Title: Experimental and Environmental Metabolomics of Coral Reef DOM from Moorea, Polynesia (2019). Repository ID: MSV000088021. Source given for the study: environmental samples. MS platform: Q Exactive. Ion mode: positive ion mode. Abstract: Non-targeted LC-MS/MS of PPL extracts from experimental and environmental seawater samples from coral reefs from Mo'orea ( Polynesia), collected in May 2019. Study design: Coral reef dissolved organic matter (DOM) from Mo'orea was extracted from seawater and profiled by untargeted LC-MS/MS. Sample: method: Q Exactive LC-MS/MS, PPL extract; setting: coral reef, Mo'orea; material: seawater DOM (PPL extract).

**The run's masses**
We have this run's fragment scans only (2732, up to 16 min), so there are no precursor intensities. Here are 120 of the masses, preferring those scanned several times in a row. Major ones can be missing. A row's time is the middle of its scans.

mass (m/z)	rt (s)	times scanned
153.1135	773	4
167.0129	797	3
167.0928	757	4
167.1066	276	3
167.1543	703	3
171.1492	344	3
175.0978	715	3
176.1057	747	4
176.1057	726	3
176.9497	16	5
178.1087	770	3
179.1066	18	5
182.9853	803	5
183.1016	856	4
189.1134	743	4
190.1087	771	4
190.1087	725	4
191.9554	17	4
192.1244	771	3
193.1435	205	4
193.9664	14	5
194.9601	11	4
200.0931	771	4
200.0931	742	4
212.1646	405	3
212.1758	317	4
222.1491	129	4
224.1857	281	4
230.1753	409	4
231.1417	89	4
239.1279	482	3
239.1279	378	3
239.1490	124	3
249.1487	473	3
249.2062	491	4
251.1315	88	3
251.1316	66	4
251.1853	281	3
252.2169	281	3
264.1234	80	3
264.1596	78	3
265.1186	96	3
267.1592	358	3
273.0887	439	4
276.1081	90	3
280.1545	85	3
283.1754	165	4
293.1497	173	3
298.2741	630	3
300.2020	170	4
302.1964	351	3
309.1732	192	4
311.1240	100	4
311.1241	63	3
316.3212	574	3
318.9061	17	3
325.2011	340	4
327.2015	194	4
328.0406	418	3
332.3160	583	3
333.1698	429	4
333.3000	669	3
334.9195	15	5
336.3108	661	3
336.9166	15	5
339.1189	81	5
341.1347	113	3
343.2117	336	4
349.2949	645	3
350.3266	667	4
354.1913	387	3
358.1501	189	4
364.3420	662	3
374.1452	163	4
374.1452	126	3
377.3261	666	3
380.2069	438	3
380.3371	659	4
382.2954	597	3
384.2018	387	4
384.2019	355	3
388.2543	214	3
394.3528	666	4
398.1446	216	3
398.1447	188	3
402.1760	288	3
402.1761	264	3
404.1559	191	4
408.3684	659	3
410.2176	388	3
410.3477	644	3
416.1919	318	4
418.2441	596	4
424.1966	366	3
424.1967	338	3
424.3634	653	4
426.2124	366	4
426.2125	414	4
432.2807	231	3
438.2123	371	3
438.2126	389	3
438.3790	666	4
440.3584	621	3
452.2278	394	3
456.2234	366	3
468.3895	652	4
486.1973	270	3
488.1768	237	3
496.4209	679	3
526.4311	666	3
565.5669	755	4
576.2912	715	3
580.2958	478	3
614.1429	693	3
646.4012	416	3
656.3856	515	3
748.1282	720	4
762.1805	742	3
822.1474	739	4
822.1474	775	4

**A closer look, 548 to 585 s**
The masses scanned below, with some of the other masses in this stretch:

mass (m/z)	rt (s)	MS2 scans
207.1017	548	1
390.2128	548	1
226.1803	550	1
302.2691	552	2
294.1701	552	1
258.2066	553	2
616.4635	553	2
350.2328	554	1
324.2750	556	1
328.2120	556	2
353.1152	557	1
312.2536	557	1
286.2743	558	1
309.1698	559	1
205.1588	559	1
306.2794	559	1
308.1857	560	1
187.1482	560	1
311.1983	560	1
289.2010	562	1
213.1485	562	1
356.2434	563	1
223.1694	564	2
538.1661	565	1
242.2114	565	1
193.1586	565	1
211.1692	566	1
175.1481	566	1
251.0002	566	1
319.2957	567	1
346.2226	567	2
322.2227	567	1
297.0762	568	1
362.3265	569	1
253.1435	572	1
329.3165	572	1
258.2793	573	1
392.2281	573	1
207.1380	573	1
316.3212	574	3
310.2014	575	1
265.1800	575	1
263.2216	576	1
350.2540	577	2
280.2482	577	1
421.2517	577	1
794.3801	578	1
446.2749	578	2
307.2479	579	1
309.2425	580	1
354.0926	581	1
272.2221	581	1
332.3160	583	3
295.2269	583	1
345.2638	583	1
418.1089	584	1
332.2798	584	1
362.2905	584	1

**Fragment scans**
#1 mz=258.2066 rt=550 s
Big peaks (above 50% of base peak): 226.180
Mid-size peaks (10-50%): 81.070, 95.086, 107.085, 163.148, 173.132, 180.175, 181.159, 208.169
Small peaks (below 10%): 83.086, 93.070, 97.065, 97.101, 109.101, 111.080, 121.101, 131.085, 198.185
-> Peaks explained: 226.180 C13H24NO2+, 208.169 C13H22NO+, 181.159 C12H21O+, 180.175 C12H22N+, 163.148 C12H19+, 81.070 C6H9+. Composition C14H28NO3+; not identified further.

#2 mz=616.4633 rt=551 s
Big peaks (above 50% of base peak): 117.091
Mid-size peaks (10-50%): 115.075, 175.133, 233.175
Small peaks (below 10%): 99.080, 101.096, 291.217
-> [M+NH4]+ of C30H62O11: PPG (10), CC(O)COC(C)COC(C)COC(C)COC(C)COC(C)COC(C)COC(C)COC(C)COC(C)CO, or an isomer much like it. Likely class: Organooxygen compounds.
Chance of each structure for C30H62O11 [M+NH4]+:
  PPG (10), CC(O)COC(C)COC(C)COC(C)COC(C)COC(C)COC(C)COC(C)COC(C)COC(C)CO: 0.48
  CC(O)COC(C)COC(C)COC(C)COC(C)COCC(C)OCC(C)OCC(C)OCC(C)OCC(C)O: 0.10
  none of these: 0.42

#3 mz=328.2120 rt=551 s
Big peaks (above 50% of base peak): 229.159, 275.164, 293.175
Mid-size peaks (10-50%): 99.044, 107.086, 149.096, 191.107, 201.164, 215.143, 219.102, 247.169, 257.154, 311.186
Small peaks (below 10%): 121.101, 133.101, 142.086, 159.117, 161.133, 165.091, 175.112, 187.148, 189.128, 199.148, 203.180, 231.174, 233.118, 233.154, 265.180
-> Assigned ions: 311.186 C17H27O5+, 293.175 C17H25O4+, 275.164 C17H23O3+, 229.159 C16H21O+. Composition C17H30NO5+; not identified further.

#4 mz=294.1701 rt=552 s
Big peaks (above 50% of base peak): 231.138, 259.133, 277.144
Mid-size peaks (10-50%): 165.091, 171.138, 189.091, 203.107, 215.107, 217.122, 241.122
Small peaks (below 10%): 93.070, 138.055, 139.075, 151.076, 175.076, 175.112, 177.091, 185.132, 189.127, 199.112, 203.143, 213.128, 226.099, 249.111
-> C16H24NO4+; most likely C16H20O4 as [M+NH4]+. No structure assigned.
Chance of each structure for C16H20O4 [M+NH4]+:
  CC1=C(C)C(=O)C(CCC2(C)CCC(=O)O2)=C(C)C1=O: 0.24
  CC(=CCC1=C(C)C(=O)C(C)=C(C)C1=O)CCC(=O)O: 0.16
  none of these: 0.60

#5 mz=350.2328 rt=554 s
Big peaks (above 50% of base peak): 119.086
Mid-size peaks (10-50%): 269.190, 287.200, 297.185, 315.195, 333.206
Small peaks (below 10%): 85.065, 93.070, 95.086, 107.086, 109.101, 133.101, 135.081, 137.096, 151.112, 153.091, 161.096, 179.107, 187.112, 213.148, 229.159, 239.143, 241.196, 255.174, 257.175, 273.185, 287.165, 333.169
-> Fragment formulas: 315.195 C20H27O3+, 119.086 C9H11+. C20H32NO4+; most likely C20H28O4 as [M+NH4]+. No structure assigned.

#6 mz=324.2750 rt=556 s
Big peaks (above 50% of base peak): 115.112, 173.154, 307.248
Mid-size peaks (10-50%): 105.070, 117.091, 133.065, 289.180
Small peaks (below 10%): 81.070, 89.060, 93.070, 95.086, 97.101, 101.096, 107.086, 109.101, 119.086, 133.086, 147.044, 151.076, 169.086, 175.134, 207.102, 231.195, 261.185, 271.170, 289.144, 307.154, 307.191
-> Peaks explained: 307.248 C16H35O5+, 173.154 C10H21O2+, 117.091 C6H13O2+, 115.112 C7H15O+. C16H38NO5+; most likely C16H34O5 as [M+NH4]+. No structure assigned. Likely class: Organooxygen compounds.
Chance of each structure for C16H34O5 [M+NH4]+:
  CCCCOCC(C)OCC(C)OCC(C)OCC(C)O: 0.45
  3-[3-[3-(3-butoxypropoxy)propoxy]propoxy]propan-1-ol, CCCCOCCCOCCCOCCCOCCCO: 0.16
  2-[2-[2-(2-butoxypropoxy)propoxy]propoxy]propan-1-ol, CCCCOC(C)COC(C)COC(C)COC(C)CO: 0.04
  none of these: 0.35

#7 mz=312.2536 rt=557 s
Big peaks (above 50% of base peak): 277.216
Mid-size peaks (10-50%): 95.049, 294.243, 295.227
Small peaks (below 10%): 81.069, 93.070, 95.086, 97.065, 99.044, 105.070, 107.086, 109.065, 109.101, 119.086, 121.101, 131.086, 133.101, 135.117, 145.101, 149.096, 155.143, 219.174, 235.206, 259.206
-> Fragment formulas: 295.227 C18H31O3+, 294.243 C18H32NO2+, 277.216 C18H29O2+, 95.049 C6H7O+. Composition C18H34NO3+; not identified further.

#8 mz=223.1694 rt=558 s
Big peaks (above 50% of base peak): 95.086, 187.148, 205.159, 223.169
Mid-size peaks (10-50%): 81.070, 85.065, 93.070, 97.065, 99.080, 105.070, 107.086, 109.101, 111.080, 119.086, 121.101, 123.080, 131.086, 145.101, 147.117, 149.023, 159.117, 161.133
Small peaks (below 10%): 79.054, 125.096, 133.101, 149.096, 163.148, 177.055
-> Assigned product ions: 205.159 C14H21O+, 187.148 C14H19+, 95.086 C7H11+. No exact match. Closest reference: 5-hydroxyculmorin, CC1(C)C(O)CCC2(C)C3C(O)CC2(C)C(O)C31 ([M+H-H2O]+ 237.1849), shifted by -14.0157 (-CH2). 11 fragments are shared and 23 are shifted. That gives C14H23O2+. The scaffold is a hypothesis.

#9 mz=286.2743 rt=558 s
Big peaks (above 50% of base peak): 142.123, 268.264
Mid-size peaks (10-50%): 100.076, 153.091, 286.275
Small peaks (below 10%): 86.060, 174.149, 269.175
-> Peaks explained: 268.264 C17H34NO+, 142.123 C8H16NO+. C17H36NO2+; most likely C17H35NO2 as [M+H]+. No structure assigned.

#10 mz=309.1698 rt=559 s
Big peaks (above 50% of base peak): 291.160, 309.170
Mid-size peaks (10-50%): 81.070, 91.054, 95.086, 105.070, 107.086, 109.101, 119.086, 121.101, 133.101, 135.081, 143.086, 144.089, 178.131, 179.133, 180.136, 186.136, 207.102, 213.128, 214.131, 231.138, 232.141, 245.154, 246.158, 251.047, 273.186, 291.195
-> Assigned product ions: 291.160 C17H23O4+, 143.086 C11H11+. Composition C17H25O5+; not identified further.

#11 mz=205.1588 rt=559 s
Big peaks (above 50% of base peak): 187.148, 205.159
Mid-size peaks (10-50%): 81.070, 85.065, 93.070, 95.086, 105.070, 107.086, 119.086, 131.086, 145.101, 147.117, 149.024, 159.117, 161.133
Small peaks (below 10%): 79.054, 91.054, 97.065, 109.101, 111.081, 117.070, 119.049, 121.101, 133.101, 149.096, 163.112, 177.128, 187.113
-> Composition C14H21O+; not identified further.

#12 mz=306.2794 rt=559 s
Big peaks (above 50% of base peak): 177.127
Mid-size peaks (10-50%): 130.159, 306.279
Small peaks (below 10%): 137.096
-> C20H36NO+; most likely C20H35NO as [M+H]+. No structure assigned. Likely class: Benzene and substituted derivatives.
Chance of each structure for C20H35NO [M+H]+:
  2-tert-butyl-6-[(dibutylamino)methyl]-4-methylphenol, CCCCN(CCCC)Cc1cc(C)cc(C(C)(C)C)c1O: 0.34
  2-tert-butyl-4-[(dibutylamino)methyl]-6-methylphenol, CCCCN(CCCC)Cc1cc(C)c(O)c(C(C)(C)C)c1: 0.04
  none of these: 0.62

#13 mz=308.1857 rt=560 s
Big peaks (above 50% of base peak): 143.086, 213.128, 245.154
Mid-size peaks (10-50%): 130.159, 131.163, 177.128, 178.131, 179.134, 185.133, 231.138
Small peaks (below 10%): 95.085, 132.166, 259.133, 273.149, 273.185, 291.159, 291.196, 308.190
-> Fragments: 245.154 C16H21O2+, 213.128 C15H17O+, 143.086 C11H11+. C17H26NO4+; most likely C17H22O4 as [M+NH4]+. No structure assigned.

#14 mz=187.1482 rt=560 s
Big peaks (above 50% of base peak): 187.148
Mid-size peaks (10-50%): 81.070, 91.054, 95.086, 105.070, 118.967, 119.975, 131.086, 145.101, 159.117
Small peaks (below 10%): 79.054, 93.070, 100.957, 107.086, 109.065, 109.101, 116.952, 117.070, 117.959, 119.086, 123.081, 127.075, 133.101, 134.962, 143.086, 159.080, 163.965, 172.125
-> Assigned product ions: 145.101 C11H13+, 131.086 C10H11+. Composition C14H19+; not identified further.

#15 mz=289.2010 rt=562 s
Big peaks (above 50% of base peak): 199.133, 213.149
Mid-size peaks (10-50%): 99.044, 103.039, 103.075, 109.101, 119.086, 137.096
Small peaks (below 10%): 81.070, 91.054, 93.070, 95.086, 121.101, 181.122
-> Assigned ions: 213.149 C12H21O3+, 199.133 C11H19O3+, 109.101 C8H13+. C15H29O5+; most likely C15H28O5 as [M+H]+. No structure assigned.

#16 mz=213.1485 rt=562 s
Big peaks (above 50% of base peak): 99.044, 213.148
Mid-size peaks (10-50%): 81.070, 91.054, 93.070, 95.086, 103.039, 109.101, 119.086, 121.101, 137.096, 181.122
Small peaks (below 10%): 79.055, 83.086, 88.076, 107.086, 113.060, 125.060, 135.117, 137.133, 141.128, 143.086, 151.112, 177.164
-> Assigned product ions: 119.086 C9H11+, 99.044 C5H7O2+. Composition C12H21O3+; not identified further.

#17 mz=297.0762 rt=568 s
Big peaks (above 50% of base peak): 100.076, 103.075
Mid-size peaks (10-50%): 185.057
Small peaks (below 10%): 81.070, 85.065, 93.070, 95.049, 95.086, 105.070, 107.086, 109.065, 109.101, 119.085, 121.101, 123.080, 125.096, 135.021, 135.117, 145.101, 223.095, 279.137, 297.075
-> Small ions: 103.075 C5H11O2+, 100.076 C5H10NO+, 95.086 C7H11+, 81.070 C6H9+.

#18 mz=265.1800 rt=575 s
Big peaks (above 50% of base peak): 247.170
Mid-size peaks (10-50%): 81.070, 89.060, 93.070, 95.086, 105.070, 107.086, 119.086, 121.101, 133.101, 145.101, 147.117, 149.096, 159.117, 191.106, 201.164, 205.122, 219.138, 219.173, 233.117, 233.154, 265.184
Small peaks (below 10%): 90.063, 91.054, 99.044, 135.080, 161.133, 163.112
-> Composition C16H25O3+; not identified further.

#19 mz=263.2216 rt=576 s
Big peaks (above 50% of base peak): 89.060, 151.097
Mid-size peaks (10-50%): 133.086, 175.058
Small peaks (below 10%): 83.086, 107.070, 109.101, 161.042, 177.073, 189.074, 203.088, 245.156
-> Assigned product ions: 151.097 C6H15O4+, 107.070 C4H11O3+, 83.086 C6H11+. [M+H]+ of C14H30O4; a weak lead is 2-[2-(2-octoxyethoxy)ethoxy]ethanol, CCCCCCCCOCCOCCOCCO or something close to it. Likely class: Organooxygen compounds.
Chance of each structure for C14H30O4 [M+H]+:
  2-[2-(2-octoxyethoxy)ethoxy]ethanol, CCCCCCCCOCCOCCOCCO: 0.14
  none of these: 0.86

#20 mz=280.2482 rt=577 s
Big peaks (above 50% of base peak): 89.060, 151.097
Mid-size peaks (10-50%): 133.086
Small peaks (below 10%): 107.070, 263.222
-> Elutes with scan 19, and together they fit one molecule, C14H30O4, as [M+H]+ there and [M+NH4]+ here. That would make the ion C14H34NO4+.
Chance of each structure for C14H30O4 [M+NH4]+:
  2-[2-(2-octoxyethoxy)ethoxy]ethanol, CCCCCCCCOCCOCCOCCO: 0.43
  none of these: 0.57

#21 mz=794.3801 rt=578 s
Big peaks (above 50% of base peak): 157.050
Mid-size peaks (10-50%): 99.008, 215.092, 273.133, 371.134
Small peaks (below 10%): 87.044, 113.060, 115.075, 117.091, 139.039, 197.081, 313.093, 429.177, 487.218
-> Small ions: 157.050 C7H9O4+, 113.060 C6H9O2+, 99.008 C4H3O3+.

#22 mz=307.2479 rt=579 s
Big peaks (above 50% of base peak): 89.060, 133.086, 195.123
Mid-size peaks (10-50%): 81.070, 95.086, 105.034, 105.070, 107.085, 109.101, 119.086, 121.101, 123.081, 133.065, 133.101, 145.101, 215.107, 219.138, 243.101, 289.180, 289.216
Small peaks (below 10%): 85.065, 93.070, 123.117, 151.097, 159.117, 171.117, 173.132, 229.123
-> Assigned product ions: 195.123 C8H19O5+, 133.086 C6H13O3+, 105.070 C8H9+, 89.060 C4H9O2+. C16H35O5+; most likely C16H34O5 as [M+H]+. No structure assigned.
Chance of each structure for C16H34O5 [M+H]+:
  CCCCCCCCOCCOCCOCCOCCO: 0.28
  none of these: 0.72

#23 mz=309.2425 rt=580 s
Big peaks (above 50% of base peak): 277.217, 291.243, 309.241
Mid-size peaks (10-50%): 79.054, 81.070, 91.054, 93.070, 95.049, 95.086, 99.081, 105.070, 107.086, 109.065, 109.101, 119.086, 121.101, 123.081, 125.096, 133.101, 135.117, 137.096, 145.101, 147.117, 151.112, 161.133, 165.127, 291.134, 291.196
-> Assigned ions: 277.217 C18H29O2+, 121.101 C9H13+, 99.081 C6H11O+, 95.086 C7H11+, 93.070 C7H9+, 81.070 C6H9+. Composition C19H33O3+; not identified further.

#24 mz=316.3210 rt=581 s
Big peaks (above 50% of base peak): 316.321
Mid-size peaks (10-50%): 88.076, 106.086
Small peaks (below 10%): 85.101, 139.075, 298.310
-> Fragment formulas: 298.310 C19H40NO+, 85.101 C6H13+. Composition C19H42NO2+; not identified further.

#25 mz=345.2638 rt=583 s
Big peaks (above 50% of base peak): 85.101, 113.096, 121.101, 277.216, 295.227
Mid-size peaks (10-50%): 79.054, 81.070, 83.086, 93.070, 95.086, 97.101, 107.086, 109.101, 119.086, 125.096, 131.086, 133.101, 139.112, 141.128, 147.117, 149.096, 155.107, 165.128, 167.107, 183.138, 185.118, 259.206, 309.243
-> Mass differences fit 2 H2O to 309.243. Assigned product ions: 277.216 C18H29O2+, 85.101 C6H13+. Tentatively the lipid FA 18:1;O3 methyl ester (C19H36O5, [M+H]+).

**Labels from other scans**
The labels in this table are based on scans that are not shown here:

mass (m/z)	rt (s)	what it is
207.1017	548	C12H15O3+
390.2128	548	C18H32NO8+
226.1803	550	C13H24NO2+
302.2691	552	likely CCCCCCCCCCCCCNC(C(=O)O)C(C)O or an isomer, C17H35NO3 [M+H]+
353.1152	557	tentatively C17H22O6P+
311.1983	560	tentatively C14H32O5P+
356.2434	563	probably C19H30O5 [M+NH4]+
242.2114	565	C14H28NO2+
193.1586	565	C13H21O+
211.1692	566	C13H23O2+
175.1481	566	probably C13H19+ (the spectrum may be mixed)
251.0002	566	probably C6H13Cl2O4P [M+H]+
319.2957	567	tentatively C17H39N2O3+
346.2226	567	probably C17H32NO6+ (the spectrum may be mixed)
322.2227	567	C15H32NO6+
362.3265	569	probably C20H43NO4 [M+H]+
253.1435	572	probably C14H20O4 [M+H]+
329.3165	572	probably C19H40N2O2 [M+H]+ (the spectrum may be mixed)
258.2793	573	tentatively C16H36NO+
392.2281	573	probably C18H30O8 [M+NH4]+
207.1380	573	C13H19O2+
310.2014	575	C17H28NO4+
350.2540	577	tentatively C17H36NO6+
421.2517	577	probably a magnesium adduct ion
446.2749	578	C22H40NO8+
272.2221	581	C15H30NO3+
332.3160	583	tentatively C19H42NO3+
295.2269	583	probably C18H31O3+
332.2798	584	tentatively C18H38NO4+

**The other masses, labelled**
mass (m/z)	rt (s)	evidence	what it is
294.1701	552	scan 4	probably C16H20O4 [M+NH4]+
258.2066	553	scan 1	C14H28NO3+
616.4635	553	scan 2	PPG (10) or an isomer, C30H62O11 [M+NH4]+, usually a lab contaminant
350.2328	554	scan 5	probably C20H28O4 [M+NH4]+
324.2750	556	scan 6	probably C16H34O5 [M+NH4]+
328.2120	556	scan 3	C17H30NO5+
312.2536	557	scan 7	C18H34NO3+
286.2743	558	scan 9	probably C17H35NO2 [M+H]+
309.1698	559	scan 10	C17H25O5+
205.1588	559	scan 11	C14H21O+
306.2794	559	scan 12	probably C20H35NO [M+H]+
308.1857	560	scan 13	probably C17H22O4 [M+NH4]+
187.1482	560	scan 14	C14H19+
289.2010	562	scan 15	probably C15H28O5 [M+H]+
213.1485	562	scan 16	C12H21O3+
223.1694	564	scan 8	C14H23O2+
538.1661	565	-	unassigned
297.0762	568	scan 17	unassigned
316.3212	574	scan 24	C19H42NO2+
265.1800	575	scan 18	C16H25O3+
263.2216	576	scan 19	tentatively 2-[2-(2-octoxyethoxy)ethoxy]ethanol or an isomer, C14H30O4 [M+H]+, usually a lab contaminant
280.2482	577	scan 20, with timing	probably [M+NH4]+ of the molecule that gives 263.2216 (tentatively 2-[2-(2-octoxyethoxy)ethoxy]ethanol or an isomer), usually a lab contaminant
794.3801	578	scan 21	unassigned
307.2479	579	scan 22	probably C16H34O5 [M+H]+
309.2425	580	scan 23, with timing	probably [M+H-2H2O]+ of the molecule that gives 345.2638 (tentatively FA 18:1;O3 methyl ester)
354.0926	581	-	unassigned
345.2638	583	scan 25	tentatively FA 18:1;O3 methyl ester, C19H36O5 [M+H]+
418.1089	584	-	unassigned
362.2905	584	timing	probably [M+NH4]+ of the molecule that gives 345.2638 (tentatively FA 18:1;O3 methyl ester)

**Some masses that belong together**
- At 576 s, 2 masses probably come from one molecule, tentatively 2-[2-(2-octoxyethoxy)ethoxy]ethanol or an isomer (C14H30O4), usually a lab contaminant: 263.2216 [M+H]+ and 280.2482 [M+NH4]+.
- At 583 s, 3 masses probably come from one molecule, tentatively FA 18:1;O3 methyl ester (C19H36O5): 345.2638 [M+H]+, 362.2905 [M+NH4]+ and 309.2425 [M+H-2H2O]+.